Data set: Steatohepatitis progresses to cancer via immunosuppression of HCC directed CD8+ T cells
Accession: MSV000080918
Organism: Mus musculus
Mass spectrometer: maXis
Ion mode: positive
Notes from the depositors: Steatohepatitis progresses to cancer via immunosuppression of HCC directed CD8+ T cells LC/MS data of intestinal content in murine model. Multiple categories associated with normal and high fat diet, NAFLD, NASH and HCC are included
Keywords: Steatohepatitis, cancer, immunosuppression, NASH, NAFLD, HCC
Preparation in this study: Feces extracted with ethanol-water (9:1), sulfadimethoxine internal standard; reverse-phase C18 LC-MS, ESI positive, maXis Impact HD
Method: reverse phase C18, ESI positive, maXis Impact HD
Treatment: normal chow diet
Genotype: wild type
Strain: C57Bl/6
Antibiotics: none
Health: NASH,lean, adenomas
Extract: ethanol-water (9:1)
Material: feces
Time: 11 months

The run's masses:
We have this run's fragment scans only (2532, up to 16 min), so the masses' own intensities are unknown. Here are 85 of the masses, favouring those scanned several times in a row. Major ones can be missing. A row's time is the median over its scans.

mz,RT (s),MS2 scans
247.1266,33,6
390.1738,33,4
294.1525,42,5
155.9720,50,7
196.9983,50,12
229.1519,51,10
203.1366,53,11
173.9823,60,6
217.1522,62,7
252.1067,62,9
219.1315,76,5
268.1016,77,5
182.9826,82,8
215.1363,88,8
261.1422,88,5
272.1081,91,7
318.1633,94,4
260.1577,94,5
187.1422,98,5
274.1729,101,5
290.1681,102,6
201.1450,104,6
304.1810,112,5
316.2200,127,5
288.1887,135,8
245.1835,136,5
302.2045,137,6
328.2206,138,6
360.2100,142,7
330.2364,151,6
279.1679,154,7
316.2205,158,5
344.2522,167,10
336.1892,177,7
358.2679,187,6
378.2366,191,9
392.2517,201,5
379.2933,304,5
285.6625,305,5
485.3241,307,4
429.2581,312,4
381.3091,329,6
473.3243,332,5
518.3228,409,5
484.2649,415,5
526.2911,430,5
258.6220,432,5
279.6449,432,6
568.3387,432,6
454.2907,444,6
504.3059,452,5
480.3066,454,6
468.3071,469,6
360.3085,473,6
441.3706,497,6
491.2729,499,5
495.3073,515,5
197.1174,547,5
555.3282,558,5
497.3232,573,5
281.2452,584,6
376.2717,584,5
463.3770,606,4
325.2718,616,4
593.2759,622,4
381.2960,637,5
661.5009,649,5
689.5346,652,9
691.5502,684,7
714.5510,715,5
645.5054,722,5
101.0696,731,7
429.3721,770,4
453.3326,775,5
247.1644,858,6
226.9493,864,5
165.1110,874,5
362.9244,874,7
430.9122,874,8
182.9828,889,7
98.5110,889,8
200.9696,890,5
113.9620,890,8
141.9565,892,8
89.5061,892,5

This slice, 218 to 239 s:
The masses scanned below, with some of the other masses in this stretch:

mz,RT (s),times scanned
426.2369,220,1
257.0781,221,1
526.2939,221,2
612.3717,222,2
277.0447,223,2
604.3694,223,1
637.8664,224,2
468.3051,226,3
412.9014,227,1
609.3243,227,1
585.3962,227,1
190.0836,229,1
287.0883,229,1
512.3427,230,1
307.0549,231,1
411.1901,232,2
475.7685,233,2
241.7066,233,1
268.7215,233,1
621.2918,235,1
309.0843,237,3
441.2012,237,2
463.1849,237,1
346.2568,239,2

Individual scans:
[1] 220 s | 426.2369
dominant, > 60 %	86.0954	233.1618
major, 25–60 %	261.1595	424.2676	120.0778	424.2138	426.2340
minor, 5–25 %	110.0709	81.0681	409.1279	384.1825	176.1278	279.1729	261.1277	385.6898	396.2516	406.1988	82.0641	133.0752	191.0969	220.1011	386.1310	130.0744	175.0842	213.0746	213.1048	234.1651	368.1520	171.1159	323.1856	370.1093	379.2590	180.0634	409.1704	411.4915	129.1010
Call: Best ion formula, uncertain: C24H32N3O4+.

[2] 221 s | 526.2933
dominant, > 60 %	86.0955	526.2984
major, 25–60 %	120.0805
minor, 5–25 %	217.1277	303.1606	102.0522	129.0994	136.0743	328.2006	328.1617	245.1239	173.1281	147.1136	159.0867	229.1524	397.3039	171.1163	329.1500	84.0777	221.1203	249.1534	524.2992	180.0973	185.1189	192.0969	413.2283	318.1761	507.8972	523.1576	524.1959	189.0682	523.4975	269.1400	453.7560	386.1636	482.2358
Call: Fragments with one fitting formula: 171.1163 C13H15+, 120.0805 C8H10N+, 86.0955 C5H12N+. Often a marker: 120.0805 (phenylalanine immonium), 86.0955 (leucine or isoleucine immonium); isomers are possible.

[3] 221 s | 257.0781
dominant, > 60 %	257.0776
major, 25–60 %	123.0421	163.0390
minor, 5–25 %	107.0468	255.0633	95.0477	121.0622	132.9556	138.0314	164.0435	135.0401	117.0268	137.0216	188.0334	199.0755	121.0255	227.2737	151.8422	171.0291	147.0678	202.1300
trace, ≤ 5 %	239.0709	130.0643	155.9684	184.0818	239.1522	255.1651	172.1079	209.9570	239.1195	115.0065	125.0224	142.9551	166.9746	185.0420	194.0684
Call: Ion formula C15H13O4+; adduct and structure open. This scan alone may not settle the call.

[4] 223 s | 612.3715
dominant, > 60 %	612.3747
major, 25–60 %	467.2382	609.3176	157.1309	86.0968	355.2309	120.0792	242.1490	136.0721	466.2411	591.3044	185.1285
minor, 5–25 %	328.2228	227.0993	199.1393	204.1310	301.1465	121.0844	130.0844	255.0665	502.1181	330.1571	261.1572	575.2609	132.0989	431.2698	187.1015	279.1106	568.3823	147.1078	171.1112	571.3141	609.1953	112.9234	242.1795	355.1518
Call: Neutral losses: CO2 to 568.3823. Fragments with one fitting formula: 121.0844 C5H13O3+, 120.0792 C8H10N+, 86.0968 C5H12N+. Often a marker: 120.0792 (phenylalanine immonium), 86.0968 (leucine or isoleucine immonium); isomers are possible.

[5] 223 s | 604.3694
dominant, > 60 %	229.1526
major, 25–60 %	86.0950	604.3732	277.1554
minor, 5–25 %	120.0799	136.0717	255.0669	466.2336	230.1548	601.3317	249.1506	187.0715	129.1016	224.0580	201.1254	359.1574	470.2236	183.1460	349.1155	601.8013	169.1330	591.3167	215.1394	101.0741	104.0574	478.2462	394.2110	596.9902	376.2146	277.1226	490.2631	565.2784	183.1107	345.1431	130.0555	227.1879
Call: Best ion formula, uncertain: C31H50N5O7+. Estimated probability 0.58.
Peak formulas, by exact mass:
- 466.2336 = C28H34O6+•
- 376.2146 = C15H30N5O6+
- 359.1574 = C19H23N2O5+
- 345.1431 = C18H21N2O5+
- 277.1554 = C20H21O+
- 249.1506 = C18H19N+•
- 229.1526 = C11H21N2O3+
- 201.1254 = C14H17O+
- 187.0715 = C10H9N3O+•
- 183.1107 = C9H15N2O2+
- 169.1330 = C9H17N2O+
- 129.1016 = C6H13N2O+
- 120.0799 = C8H10N+
- 86.0950 = C5H12N+
Structure candidates for C31H49N5O7 [M+H]+, most likely first:
- CCC(C)C(NC(=O)C1CCCN1C(=O)C(NC(=O)C(Cc1ccc(O)cc1)NC(=O)C(N)CC(C)C)C(C)C)C(=O)O (in silico) (11%)
- CCC(C)C(NC(=O)C(N)Cc1ccc(O)cc1)C(=O)NC(C(=O)N1CCCC1C(=O)NC(CC(C)C)C(=O)O)C(C)C (5%)
- other (84%)

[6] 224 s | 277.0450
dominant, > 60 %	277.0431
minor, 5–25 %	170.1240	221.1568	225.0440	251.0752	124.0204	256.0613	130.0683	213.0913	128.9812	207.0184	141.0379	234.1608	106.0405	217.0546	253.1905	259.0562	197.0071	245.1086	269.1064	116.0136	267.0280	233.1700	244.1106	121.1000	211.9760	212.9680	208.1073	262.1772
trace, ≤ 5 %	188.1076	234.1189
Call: Best ion formula, uncertain: C15H10NaO4+. Another ion of the same compound would help confirm this.

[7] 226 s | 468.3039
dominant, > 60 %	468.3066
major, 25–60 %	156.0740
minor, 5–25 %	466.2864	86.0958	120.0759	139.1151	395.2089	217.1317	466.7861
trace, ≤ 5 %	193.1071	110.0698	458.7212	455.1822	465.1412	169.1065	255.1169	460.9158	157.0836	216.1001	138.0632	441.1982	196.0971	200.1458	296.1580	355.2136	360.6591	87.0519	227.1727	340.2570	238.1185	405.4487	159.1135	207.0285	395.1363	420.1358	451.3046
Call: Best ion formula, uncertain: C24H42N3O6+. This scan alone may not settle the call.

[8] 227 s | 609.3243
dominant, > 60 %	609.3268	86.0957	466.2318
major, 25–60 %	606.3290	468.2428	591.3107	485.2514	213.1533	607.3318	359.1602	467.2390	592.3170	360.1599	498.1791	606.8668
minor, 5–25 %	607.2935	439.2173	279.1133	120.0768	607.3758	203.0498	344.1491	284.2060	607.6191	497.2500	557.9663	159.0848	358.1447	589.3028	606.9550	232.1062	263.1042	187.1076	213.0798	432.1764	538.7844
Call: Ion C33H45N4O7+, likely [M+H]+ of C33H44N4O7; structure open. This scan alone may not settle the call. Estimated probability 0.90.
Peak formulas, by exact mass:
- 609.3268 = precursor
- 592.3170 = C33H44N4O6+•
- 591.3107 = C33H43N4O6+ (loss of H2O)
- 485.2514 = C28H37O7+
- 468.2428 = C26H34N3O5+
- 467.2390 = C28H35O6+
- 432.1764 = C26H26NO5+
- 360.1599 = C14H24N4O7+•
- 359.1602 = C24H23O3+
- 358.1447 = C14H22N4O7+•
- 344.1491 = C22H20N2O2+•
- 279.1133 = C22H15+
- 263.1042 = C18H15O2+
- 232.1062 = C12H14N3O2+
- 213.0798 = C4H13N4O6+
- 187.1076 = C11H13N3+•
- 86.0957 = C5H12N+

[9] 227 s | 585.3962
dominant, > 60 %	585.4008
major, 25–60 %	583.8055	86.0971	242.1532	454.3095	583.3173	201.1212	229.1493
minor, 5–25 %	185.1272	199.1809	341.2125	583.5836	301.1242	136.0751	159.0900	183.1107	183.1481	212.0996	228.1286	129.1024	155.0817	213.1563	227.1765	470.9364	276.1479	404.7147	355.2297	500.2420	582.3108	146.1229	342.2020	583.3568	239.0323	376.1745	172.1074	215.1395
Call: Fragments with one fitting formula: 159.0900 C10H11N2+, 136.0751 C8H10NO+. Often a marker: 159.0900 (tryptophan immonium), 136.0751 (tyrosine immonium); isomers are possible.

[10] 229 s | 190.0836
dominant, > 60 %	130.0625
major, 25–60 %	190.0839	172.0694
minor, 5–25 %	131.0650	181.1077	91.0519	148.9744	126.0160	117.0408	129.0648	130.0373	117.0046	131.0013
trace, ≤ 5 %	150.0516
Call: Neutral losses: C2H4O2 to 130.0625.

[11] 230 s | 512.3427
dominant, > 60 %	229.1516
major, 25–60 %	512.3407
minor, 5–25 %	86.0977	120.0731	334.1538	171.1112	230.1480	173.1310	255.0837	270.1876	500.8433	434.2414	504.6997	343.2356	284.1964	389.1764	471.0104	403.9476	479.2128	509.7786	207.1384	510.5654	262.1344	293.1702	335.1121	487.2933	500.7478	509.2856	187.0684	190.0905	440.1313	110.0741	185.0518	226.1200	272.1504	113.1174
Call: Best ion formula, uncertain: C25H46N5O6+. This spectrum alone may not be enough to confirm it. Estimated probability 0.64.
Peak formulas, by exact mass:
- 512.3407 = precursor
- 230.1480 = C10H20N3O3+
- 229.1516 = C11H21N2O3+
- 226.1200 = C15H16NO+
- 190.0905 = C5H12N5O3+
- 173.1310 = C13H17+
- 171.1112 = C8H15N2O2+

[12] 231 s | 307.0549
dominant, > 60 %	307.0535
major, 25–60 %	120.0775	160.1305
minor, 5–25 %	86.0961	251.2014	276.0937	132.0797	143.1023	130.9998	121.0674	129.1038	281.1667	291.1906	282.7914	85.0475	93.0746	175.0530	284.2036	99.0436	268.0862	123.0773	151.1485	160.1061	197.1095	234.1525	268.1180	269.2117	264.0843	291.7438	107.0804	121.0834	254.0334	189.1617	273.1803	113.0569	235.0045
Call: Fragments with one fitting formula: 107.0804 C3H11N2O2+, 86.0961 C5H12N+. Often a marker: 86.0961 (leucine or isoleucine immonium); isomers are possible.

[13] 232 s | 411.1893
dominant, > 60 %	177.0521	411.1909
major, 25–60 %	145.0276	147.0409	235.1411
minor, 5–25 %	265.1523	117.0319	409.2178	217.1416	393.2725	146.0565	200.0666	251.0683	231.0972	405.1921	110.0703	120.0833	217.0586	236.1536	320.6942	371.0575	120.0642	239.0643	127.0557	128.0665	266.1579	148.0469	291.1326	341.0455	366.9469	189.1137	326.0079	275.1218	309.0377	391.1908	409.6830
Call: Ion C23H27N2O5+, likely [M+H]+ of C23H26N2O5; structure open. Estimated probability 0.86.
Peak formulas, by exact mass:
- 411.1909 = precursor
- 291.1326 = C15H19N2O4+
- 265.1523 = C14H21N2O3+
- 251.0683 = C16H11O3+
- 239.0643 = C10H11N2O5+
- 236.1536 = C18H20+•
- 235.1411 = C13H19N2O2+
- 217.1416 = C11H21O4+
- 217.0586 = C11H9N2O3+
- 200.0666 = C9H12O5+•
- 177.0521 = C10H9O3+
- 145.0276 = C9H5O2+
- 120.0642 = C4H10NO3+
- 117.0319 = C8H5O+
Structure candidates for C23H26N2O5 [M+H]+, most likely first:
- COc1cc(C=CC(=O)NCCCCNC(=O)C=Cc2ccc(O)cc2)ccc1O (43%)
- Coumaroyl feruloylputrescine, COc1cc(C=CC(=O)N(CCCCN)C(=O)C=Cc2ccc(O)cc2)ccc1O (4%)
- other (53%)

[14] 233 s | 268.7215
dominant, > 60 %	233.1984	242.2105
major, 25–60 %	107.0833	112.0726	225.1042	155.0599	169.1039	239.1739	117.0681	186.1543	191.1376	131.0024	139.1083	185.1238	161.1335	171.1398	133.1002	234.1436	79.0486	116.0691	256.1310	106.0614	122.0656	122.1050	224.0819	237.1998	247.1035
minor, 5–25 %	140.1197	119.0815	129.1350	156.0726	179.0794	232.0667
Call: No annotation.

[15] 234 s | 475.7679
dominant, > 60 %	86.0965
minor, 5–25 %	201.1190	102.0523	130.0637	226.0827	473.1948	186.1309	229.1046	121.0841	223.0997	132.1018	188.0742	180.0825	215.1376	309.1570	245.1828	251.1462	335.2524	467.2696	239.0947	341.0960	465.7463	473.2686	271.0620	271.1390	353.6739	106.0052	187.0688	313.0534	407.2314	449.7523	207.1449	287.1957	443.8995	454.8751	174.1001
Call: Fragments with one fitting formula: 132.1018 C6H14NO2+, 130.0637 C9H8N+, 121.0841 C5H13O3+, 86.0965 C5H12N+. Often a marker: 130.0637 (indole methylene), 86.0965 (leucine or isoleucine immonium); isomers are possible.

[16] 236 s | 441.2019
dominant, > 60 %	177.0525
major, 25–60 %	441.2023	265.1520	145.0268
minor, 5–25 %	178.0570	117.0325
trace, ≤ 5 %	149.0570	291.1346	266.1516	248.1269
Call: Level 2: Diferuloyl putrescine | C24H28N2O6 | [M+H]+ | COc1cc(C=CC(=O)NCCCCNC(=O)C=Cc2ccc(O)c(OC)c2)ccc1O.
Peak formulas, by exact mass:
- 441.2023 = precursor
- 291.1346 = C20H19O2+
- 266.1516 = C18H20NO+
- 265.1520 = C14H21N2O3+
- 248.1269 = C14H18NO3+
- 177.0525 = C10H9O3+ feruloyl acylium
- 145.0268 = C9H5O2+
- 117.0325 = C8H5O+

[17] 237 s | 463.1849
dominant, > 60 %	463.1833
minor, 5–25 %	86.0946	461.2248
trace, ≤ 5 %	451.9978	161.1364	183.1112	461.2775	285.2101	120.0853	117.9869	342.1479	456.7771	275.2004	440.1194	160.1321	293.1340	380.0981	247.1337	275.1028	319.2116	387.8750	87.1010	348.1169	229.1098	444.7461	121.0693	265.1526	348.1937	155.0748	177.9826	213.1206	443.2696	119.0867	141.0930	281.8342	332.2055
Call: Elutes with scan 16, and together they fit one molecule, C24H28N2O6, as [M+H]+ there and [M+Na]+ here. That would make the ion C24H28N2NaO6+.

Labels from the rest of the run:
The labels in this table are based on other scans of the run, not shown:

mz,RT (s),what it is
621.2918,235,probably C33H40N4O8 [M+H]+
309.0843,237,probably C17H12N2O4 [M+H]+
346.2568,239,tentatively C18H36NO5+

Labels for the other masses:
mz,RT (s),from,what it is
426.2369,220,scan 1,tentatively C24H32N3O4+
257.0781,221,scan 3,probably C15H13O4+
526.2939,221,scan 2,unknown
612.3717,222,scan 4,unknown
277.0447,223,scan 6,tentatively C15H10NaO4+
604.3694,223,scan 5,tentatively C31H50N5O7+
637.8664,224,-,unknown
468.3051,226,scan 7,tentatively C24H42N3O6+
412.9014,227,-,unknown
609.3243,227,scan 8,probably C33H44N4O7 [M+H]+
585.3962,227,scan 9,unknown
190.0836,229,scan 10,unknown
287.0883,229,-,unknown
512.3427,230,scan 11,tentatively C25H46N5O6+
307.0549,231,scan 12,unknown
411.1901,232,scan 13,probably C23H26N2O5 [M+H]+
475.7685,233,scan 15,unknown
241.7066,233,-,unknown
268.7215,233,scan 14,unknown
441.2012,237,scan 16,"putatively Diferuloyl putrescine, C24H28N2O6 [M+H]+"
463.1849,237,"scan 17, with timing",probably [M+Na]+ of the molecule that gives 441.2012 (putatively Diferuloyl putrescine)

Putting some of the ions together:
- At 237 s, 2 masses probably come from one molecule, putatively Diferuloyl putrescine (C24H28N2O6): 441.2012 [M+H]+ and 463.1849 [M+Na]+.